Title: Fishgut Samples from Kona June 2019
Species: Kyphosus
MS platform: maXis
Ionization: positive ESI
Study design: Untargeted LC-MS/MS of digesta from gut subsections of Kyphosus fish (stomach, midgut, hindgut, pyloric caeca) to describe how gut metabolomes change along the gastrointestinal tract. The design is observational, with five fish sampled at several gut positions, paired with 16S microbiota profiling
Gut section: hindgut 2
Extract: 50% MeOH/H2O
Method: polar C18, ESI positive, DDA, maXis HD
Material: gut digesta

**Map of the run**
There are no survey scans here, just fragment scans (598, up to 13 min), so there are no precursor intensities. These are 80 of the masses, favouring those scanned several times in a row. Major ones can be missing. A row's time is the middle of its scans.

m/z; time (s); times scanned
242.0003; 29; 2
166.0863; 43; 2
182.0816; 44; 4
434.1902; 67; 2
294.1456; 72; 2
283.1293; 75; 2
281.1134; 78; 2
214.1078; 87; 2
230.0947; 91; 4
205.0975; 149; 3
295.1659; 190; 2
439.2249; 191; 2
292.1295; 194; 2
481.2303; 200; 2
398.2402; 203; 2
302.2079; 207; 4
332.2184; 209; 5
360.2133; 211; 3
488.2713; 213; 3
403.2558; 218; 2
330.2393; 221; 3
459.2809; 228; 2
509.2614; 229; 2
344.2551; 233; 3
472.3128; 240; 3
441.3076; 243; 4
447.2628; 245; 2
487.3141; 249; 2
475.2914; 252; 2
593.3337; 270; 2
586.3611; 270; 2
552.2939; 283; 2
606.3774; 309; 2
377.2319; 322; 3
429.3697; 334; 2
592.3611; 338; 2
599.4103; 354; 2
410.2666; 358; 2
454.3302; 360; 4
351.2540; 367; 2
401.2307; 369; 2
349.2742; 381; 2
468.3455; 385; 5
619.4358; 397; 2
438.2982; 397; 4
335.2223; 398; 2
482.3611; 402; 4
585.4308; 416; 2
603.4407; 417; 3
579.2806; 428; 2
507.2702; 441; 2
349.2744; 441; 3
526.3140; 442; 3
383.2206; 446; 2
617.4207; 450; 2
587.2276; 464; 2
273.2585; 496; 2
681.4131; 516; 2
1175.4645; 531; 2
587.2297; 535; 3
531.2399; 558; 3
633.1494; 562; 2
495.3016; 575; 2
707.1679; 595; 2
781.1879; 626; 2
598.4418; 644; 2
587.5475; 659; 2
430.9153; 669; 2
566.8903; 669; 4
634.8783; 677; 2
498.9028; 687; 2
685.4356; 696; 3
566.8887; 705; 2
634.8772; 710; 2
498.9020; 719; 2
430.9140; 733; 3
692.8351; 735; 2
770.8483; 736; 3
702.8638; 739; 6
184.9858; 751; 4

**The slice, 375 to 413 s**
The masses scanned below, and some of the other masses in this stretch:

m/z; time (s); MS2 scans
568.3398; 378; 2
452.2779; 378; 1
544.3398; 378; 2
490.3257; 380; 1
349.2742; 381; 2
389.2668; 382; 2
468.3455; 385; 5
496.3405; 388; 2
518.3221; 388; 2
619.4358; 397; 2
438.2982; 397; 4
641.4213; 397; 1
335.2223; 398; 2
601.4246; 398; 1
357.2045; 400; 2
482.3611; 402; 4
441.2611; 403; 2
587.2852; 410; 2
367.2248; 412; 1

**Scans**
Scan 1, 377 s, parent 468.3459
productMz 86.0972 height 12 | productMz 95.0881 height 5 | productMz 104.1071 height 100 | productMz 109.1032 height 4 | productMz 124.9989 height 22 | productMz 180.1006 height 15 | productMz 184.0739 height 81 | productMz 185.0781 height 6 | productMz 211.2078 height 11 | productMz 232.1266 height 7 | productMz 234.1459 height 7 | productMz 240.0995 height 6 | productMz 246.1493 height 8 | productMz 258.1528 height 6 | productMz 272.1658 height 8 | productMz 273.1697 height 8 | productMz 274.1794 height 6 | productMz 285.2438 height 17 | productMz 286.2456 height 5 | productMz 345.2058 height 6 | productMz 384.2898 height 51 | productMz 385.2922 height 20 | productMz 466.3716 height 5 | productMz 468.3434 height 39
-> Probably LPC O-15:0, C23H50NO6P, as [M+H]+.
Peak assignments:
  86.0972: C5H12N+
  104.1071: C5H14NO+
  184.0739: C5H15NO4P+
  240.0995: C8H19NO5P+
  285.2438: C17H33O3+
  384.2898: C18H43NO5P+ (C5H8O lost)
  468.3434: C23H51NO6P+ precursor

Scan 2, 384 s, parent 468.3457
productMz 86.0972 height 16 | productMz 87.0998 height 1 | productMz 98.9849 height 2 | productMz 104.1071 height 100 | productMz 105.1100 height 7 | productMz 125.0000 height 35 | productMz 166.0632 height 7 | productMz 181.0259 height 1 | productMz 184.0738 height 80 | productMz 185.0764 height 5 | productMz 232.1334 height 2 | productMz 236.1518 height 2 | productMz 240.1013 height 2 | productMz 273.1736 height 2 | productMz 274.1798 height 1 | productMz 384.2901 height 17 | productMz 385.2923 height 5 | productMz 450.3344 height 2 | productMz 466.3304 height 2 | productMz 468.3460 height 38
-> Probably LPC O-15:0, C23H50NO6P, as [M+H]+.
Peak assignments:
  86.0972: C5H12N+
  104.1071: C5H14NO+
  125.0000: C2H6O4P+
  166.0632: C5H13NO3P+
  184.0738: C5H15NO4P+
  384.2901: C18H43NO5P+ (C5H8O lost)
  468.3460: C23H51NO6P+ precursor

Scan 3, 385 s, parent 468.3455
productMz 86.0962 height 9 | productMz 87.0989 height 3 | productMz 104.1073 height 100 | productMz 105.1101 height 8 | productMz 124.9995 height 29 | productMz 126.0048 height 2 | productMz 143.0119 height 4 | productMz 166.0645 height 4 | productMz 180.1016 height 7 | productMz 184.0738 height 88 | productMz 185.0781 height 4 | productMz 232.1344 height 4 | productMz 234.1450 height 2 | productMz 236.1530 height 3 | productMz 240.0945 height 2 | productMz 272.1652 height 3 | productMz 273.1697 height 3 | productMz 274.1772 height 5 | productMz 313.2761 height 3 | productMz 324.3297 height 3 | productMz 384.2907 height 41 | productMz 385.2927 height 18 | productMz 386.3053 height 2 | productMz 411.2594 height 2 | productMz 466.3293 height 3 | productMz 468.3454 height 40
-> Probably LPC O-15:0, C23H50NO6P, as [M+H]+.
Peak assignments:
  86.0962: C5H12N+
  104.1073: C5H14NO+
  124.9995: C2H6O4P+
  180.1016: C10H14NO2+
  184.0738: C5H15NO4P+
  468.3454: C23H51NO6P+ precursor

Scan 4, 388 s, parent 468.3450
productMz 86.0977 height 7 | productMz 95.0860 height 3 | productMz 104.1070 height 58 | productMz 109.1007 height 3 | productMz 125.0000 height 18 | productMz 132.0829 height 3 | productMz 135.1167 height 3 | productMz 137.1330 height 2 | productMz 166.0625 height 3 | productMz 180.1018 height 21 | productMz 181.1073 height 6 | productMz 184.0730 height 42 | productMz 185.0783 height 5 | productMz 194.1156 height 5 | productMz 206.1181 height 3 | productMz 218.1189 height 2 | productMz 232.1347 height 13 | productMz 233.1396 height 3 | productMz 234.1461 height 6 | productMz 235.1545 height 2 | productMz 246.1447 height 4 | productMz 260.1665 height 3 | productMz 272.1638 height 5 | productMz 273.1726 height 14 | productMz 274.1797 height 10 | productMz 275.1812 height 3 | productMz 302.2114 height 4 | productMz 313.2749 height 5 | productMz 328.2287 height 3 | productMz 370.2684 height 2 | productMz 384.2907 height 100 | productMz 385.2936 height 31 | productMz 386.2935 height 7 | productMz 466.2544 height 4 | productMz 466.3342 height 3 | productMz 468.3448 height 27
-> Ion formula C23H51NO6P+; adduct and structure open.

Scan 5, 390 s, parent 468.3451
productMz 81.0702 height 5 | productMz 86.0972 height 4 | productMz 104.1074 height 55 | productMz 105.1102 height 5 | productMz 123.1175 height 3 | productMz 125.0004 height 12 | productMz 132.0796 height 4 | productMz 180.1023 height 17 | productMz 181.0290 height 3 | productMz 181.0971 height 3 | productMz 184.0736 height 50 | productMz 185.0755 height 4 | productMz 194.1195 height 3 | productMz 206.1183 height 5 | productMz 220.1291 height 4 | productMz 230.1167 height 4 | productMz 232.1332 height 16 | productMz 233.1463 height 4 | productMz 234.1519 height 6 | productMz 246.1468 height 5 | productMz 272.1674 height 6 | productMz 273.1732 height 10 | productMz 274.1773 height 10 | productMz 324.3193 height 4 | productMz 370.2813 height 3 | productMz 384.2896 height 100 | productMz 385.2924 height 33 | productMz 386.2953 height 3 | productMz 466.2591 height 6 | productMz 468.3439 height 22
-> Tentatively the lipid LPC O-15:0 (C23H50NO6P, [M+H]+).
Peak assignments:
  81.0702: C6H9+
  86.0972: C5H12N+
  104.1074: C5H14NO+
  125.0004: C2H6O4P+
  180.1023: C10H14NO2+
  184.0736: C5H15NO4P+
  206.1183: C12H16NO2+
  384.2896: C18H43NO5P+ (C5H8O lost)
  468.3439: C23H51NO6P+ precursor

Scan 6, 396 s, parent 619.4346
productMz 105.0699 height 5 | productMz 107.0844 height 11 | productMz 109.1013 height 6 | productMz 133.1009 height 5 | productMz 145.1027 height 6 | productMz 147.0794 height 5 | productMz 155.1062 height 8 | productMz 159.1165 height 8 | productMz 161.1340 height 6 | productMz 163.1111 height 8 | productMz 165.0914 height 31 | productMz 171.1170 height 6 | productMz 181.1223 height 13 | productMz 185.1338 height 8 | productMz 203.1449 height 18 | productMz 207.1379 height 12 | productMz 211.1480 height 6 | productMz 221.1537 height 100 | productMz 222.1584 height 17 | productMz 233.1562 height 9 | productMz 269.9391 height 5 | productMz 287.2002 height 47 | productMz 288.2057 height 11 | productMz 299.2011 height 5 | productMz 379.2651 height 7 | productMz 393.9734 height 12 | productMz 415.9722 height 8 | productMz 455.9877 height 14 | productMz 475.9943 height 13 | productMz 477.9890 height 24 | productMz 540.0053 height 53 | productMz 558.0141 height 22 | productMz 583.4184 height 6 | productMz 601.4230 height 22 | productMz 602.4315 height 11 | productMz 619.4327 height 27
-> C40H59O5+; most likely C40H58O5 as [M+H]+. No structure assigned.

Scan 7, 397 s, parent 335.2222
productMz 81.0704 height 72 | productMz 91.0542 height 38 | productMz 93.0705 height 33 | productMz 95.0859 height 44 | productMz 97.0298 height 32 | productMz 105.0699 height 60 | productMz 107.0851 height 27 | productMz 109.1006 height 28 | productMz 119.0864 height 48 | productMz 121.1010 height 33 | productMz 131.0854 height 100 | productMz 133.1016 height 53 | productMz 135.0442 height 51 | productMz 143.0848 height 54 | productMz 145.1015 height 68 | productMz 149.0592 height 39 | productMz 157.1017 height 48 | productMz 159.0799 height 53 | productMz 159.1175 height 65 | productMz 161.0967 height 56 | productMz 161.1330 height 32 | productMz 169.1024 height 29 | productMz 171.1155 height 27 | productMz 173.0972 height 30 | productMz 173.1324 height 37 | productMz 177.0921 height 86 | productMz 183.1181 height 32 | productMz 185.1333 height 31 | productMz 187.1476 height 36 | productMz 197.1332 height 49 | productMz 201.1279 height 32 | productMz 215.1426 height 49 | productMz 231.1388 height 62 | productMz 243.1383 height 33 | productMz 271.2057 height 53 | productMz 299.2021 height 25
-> C20H31O4+; most likely C20H30O4 as [M+H]+. No structure assigned.
Peak assignments:
  81.0704: C6H9+
  91.0542: C7H7+
  93.0705: C7H9+
  95.0859: C7H11+
  105.0699: C8H9+
  107.0851: C8H11+
  109.1006: C8H13+
  119.0864: C9H11+
  121.1010: C9H13+
  131.0854: C10H11+
  133.1016: C10H13+
  135.0442: C8H7O2+
  145.1015: C11H13+ (C9H18O4 lost)
  149.0592: C9H9O2+ (C11H22O2 lost)
  157.1017: C12H13+ (C8H18O4 lost)
  159.0799: C11H11O+ (C9H20O3 lost)
  159.1175: C12H15+ (C8H16O4 lost)
  161.0967: C11H13O+ (C9H18O3 lost)
  161.1330: C12H17+ (C8H14O4 lost)
  169.1024: C13H13+
  173.0972: C12H13O+ (C8H18O3 lost)
  173.1324: C13H17+ (C7H14O4 lost)
  177.0921: C11H13O2+ (C9H18O2 lost)
  183.1181: C14H15+
  185.1333: C14H17+ (C6H14O4 lost)
  187.1476: C14H19+ (C6H12O4 lost)
  201.1279: C14H17O+ (C6H14O3 lost)
  215.1426: C15H19O+ (C5H12O3 lost)
  231.1388: C15H19O2+ (C5H12O2 lost)
  271.2057: C19H27O+ (CH2O2 + H2O lost)
  299.2021: C20H27O2+ (2 H2O lost)

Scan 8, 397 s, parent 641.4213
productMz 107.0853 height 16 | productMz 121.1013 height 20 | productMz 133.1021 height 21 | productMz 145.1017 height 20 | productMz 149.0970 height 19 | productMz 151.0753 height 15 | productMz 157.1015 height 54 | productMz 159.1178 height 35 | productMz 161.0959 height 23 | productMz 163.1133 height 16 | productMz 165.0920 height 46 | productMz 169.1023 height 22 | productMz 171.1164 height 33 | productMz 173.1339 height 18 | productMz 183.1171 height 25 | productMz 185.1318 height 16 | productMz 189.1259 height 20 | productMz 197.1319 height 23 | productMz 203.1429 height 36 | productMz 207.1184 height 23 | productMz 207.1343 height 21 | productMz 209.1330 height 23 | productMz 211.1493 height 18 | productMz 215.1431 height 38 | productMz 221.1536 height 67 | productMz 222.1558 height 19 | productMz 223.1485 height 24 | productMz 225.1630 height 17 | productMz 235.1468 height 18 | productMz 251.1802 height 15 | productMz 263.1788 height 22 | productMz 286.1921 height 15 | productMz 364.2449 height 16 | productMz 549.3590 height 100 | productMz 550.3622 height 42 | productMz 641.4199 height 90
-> C40H58NaO5+; most likely C40H58O5 as [M+Na]+. No structure assigned. Another ion of the same compound would help confirm this.
Peak assignments:
  107.0853: C8H11+
  121.1013: C9H13+
  133.1021: C10H13+
  145.1017: C11H13+
  149.0970: C10H13O+
  151.0753: C9H11O2+
  157.1015: C12H13+
  159.1178: C12H15+
  161.0959: C11H13O+
  165.0920: C10H13O2+
  169.1023: C13H13+
  171.1164: C13H15+
  183.1171: C14H15+
  189.1259: C11H18NaO+
  197.1319: C15H17+
  203.1429: C14H19O+
  209.1330: C16H17+
  211.1493: C16H19+
  215.1431: C15H19O+
  221.1536: C14H21O2+
  223.1485: C17H19+
  251.1802: C19H23+
  641.4199: C40H58NaO5+ precursor

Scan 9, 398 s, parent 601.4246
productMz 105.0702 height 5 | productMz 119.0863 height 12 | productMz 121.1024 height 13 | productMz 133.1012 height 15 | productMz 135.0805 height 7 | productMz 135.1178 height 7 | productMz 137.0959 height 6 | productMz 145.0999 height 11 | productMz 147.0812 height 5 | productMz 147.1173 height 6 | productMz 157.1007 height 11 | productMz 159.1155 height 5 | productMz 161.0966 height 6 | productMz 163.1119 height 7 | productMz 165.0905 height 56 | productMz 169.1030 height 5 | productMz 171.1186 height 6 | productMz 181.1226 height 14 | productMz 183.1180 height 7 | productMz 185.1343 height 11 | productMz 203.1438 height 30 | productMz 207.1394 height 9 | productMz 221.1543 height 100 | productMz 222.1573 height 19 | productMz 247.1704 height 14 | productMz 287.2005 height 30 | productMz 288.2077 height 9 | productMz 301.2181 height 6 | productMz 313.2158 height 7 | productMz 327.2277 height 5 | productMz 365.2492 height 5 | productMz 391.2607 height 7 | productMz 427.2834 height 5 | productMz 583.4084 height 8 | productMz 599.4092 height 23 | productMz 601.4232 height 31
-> Appears at about the same time as scan 6, and the two masses fit one molecule, C40H58O5, as [M+H]+ there and [M+H-H2O]+ here. So this ion is probably C40H57O4+.
Peak assignments:
  105.0702: C8H9+
  119.0863: C9H11+
  121.1024: C9H13+
  133.1012: C10H13+
  135.0805: C9H11O+
  135.1178: C10H15+
  137.0959: C9H13O+
  147.0812: C10H11O+
  147.1173: C11H15+
  157.1007: C12H13+
  161.0966: C11H13O+
  163.1119: C11H15O+
  165.0905: C10H13O2+
  181.1226: C11H17O2+
  183.1180: C14H15+
  203.1438: C14H19O+
  207.1394: C13H19O2+
  221.1543: C14H21O2+
  247.1704: C16H23O2+
  287.2005: C19H27O2+
  301.2181: C20H29O2+
  313.2158: C21H29O2+
  365.2492: C25H33O2+
  427.2834: C27H39O4+ (C13H18 lost)
  601.4232: C40H57O4+ precursor

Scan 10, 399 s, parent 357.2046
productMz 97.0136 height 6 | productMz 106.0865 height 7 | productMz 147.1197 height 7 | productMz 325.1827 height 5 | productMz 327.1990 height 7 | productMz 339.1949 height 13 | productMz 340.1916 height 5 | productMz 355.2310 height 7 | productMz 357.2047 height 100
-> Elutes with scan 7, and the two masses fit one molecule, C20H30O4, as [M+H]+ there and [M+Na]+ here. That would make the ion C20H30NaO4+.

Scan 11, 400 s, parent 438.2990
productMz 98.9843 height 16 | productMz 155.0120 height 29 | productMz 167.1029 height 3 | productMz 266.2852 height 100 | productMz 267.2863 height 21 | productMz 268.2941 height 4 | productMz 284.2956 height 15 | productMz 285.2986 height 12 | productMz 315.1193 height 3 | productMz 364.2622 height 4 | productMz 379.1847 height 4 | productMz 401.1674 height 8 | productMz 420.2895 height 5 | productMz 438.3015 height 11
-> Tentatively the lipid LPE O-16:1 (C21H44NO6P, [M+H]+). A better scan would help confirm this.
Peak assignments:
  98.9843: H4O4P+
  266.2852: C18H36N+ (C3H9O6P lost)
  284.2956: C18H38NO+ (C3H7O5P lost)
  420.2895: C21H43NO5P+ (H2O lost)
  438.3015: C21H45NO6P+ precursor

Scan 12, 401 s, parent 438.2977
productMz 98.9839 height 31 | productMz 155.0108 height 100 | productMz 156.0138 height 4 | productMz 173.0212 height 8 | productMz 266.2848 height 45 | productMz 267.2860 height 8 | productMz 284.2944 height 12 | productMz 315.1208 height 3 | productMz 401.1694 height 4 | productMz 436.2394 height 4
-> C21H45NO6P+; most likely C21H44NO6P as [M+H]+. No structure assigned. Class: Glycerophospholipids.
Peak assignments:
  98.9839: H4O4P+
  155.0108: C3H8O5P+
  173.0212: C3H10O6P+
  266.2848: C18H36N+ (C3H9O6P lost)
  284.2944: C18H38NO+ (C3H7O5P lost)

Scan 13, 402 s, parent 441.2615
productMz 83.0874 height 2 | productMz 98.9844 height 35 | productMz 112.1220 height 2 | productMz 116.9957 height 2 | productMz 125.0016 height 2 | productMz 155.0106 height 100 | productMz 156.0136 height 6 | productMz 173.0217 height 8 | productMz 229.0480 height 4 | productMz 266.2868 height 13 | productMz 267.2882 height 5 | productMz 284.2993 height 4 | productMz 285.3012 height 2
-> Tentatively the lipid LPG O-14:1 (C20H41O8P, [M+H]+).
Peak assignments:
  98.9844: H4O4P+
  155.0106: C3H8O5P+
  173.0217: C3H10O6P+
  229.0480: C6H14O7P+

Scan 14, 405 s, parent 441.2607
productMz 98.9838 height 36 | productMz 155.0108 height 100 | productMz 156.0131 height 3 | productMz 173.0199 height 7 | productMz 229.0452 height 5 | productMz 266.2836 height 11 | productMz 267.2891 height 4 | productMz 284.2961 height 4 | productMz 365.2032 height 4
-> Tentatively the lipid LPG O-14:1 (C20H41O8P, [M+H]+).
Peak assignments:
  98.9838: H4O4P+
  155.0108: C3H8O5P+

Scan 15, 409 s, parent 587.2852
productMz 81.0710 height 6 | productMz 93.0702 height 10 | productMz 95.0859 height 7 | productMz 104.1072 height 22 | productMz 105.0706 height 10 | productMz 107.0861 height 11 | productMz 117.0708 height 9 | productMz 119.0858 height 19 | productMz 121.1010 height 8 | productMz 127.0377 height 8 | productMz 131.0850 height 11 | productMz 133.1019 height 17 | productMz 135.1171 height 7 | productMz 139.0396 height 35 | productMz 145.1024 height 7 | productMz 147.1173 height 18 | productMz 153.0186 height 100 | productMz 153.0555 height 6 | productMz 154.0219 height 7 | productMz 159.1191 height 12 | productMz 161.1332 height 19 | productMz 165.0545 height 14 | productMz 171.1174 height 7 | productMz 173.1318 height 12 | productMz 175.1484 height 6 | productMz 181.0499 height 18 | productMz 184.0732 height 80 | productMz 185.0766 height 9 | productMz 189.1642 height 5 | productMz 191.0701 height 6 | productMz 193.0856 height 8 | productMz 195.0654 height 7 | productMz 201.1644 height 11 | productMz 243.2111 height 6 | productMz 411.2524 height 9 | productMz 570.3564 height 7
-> Low-mass fragments fit 171.1174 C13H15+, 161.1332 C12H17+, 153.0555 C8H9O3+, 147.1173 C11H15+, 139.0396 C7H7O3+, 135.1171 C10H15+, 133.1019 C10H13+, 131.0850 C10H11+, 121.1010 C9H13+, 119.0858 C9H11+, 117.0708 C9H9+, 107.0861 C8H11+, 105.0706 C8H9+, 104.1072 C5H14NO+, 95.0859 C7H11+, 93.0702 C7H9+. No formula scored well. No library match.

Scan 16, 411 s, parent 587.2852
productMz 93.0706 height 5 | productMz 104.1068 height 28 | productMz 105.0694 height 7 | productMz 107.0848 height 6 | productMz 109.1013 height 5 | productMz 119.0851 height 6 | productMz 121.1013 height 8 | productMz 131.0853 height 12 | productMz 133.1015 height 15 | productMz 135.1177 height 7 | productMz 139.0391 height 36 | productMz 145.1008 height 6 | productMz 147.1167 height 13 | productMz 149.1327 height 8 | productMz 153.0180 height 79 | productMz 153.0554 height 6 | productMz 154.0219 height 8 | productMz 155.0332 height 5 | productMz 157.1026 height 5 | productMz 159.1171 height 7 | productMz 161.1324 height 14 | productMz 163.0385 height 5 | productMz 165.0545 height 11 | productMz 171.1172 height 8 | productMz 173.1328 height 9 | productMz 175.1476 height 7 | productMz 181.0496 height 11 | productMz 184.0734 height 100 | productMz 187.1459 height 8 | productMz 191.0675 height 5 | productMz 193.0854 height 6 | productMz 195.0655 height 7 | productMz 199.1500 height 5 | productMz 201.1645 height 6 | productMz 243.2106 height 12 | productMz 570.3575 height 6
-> Low-mass fragments fit 173.1328 C13H17+, 171.1172 C13H15+, 161.1324 C12H17+, 159.1171 C12H15+, 153.0554 C8H9O3+, 149.1327 C11H17+, 147.1167 C11H15+, 145.1008 C11H13+, 135.1177 C10H15+, 133.1015 C10H13+, 131.0853 C10H11+, 121.1013 C9H13+, 119.0851 C9H11+, 109.1013 C8H13+, 105.0694 C8H9+, 104.1068 C5H14NO+, 93.0706 C7H9+. No formula scored well. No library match.

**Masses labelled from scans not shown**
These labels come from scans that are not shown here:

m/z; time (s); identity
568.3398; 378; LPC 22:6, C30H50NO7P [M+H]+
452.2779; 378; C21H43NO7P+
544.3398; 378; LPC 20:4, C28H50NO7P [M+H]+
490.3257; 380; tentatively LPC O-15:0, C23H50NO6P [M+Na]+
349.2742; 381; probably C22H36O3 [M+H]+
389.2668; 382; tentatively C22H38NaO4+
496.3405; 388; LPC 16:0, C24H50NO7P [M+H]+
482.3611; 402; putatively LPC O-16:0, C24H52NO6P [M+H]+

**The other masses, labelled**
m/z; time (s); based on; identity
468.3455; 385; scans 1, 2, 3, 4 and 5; likely LPC O-15:0, C23H50NO6P [M+H]+
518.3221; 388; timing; probably [M+Na]+ of the molecule that gives 496.3405 (LPC 16:0)
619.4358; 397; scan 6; probably C40H58O5 [M+H]+
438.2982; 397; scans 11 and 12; tentatively LPE O-16:1, C21H44NO6P [M+H]+
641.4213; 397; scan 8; probably C40H58O5 [M+Na]+
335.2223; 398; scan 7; probably C20H30O4 [M+H]+
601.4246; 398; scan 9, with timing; probably [M+H-H2O]+ of the molecule that gives 619.4358 (C40H58O5)
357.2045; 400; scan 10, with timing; probably [M+Na]+ of the molecule that gives 335.2223 (C20H30O4)
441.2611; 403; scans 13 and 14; tentatively LPG O-14:1, C20H41O8P [M+H]+
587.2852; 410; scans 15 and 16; unknown
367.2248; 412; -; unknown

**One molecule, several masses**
- At 388 s, 2 masses probably come from one molecule, LPC 16:0 (C24H50NO7P): 496.3405 [M+H]+ and 518.3221 [M+Na]+.
- At 397 s, 2 masses probably come from one molecule, C40H58O5: 619.4358 [M+H]+ and 601.4246 [M+H-H2O]+.
- At 398 s, 2 masses probably come from one molecule, C20H30O4: 335.2223 [M+H]+ and 357.2045 [M+Na]+.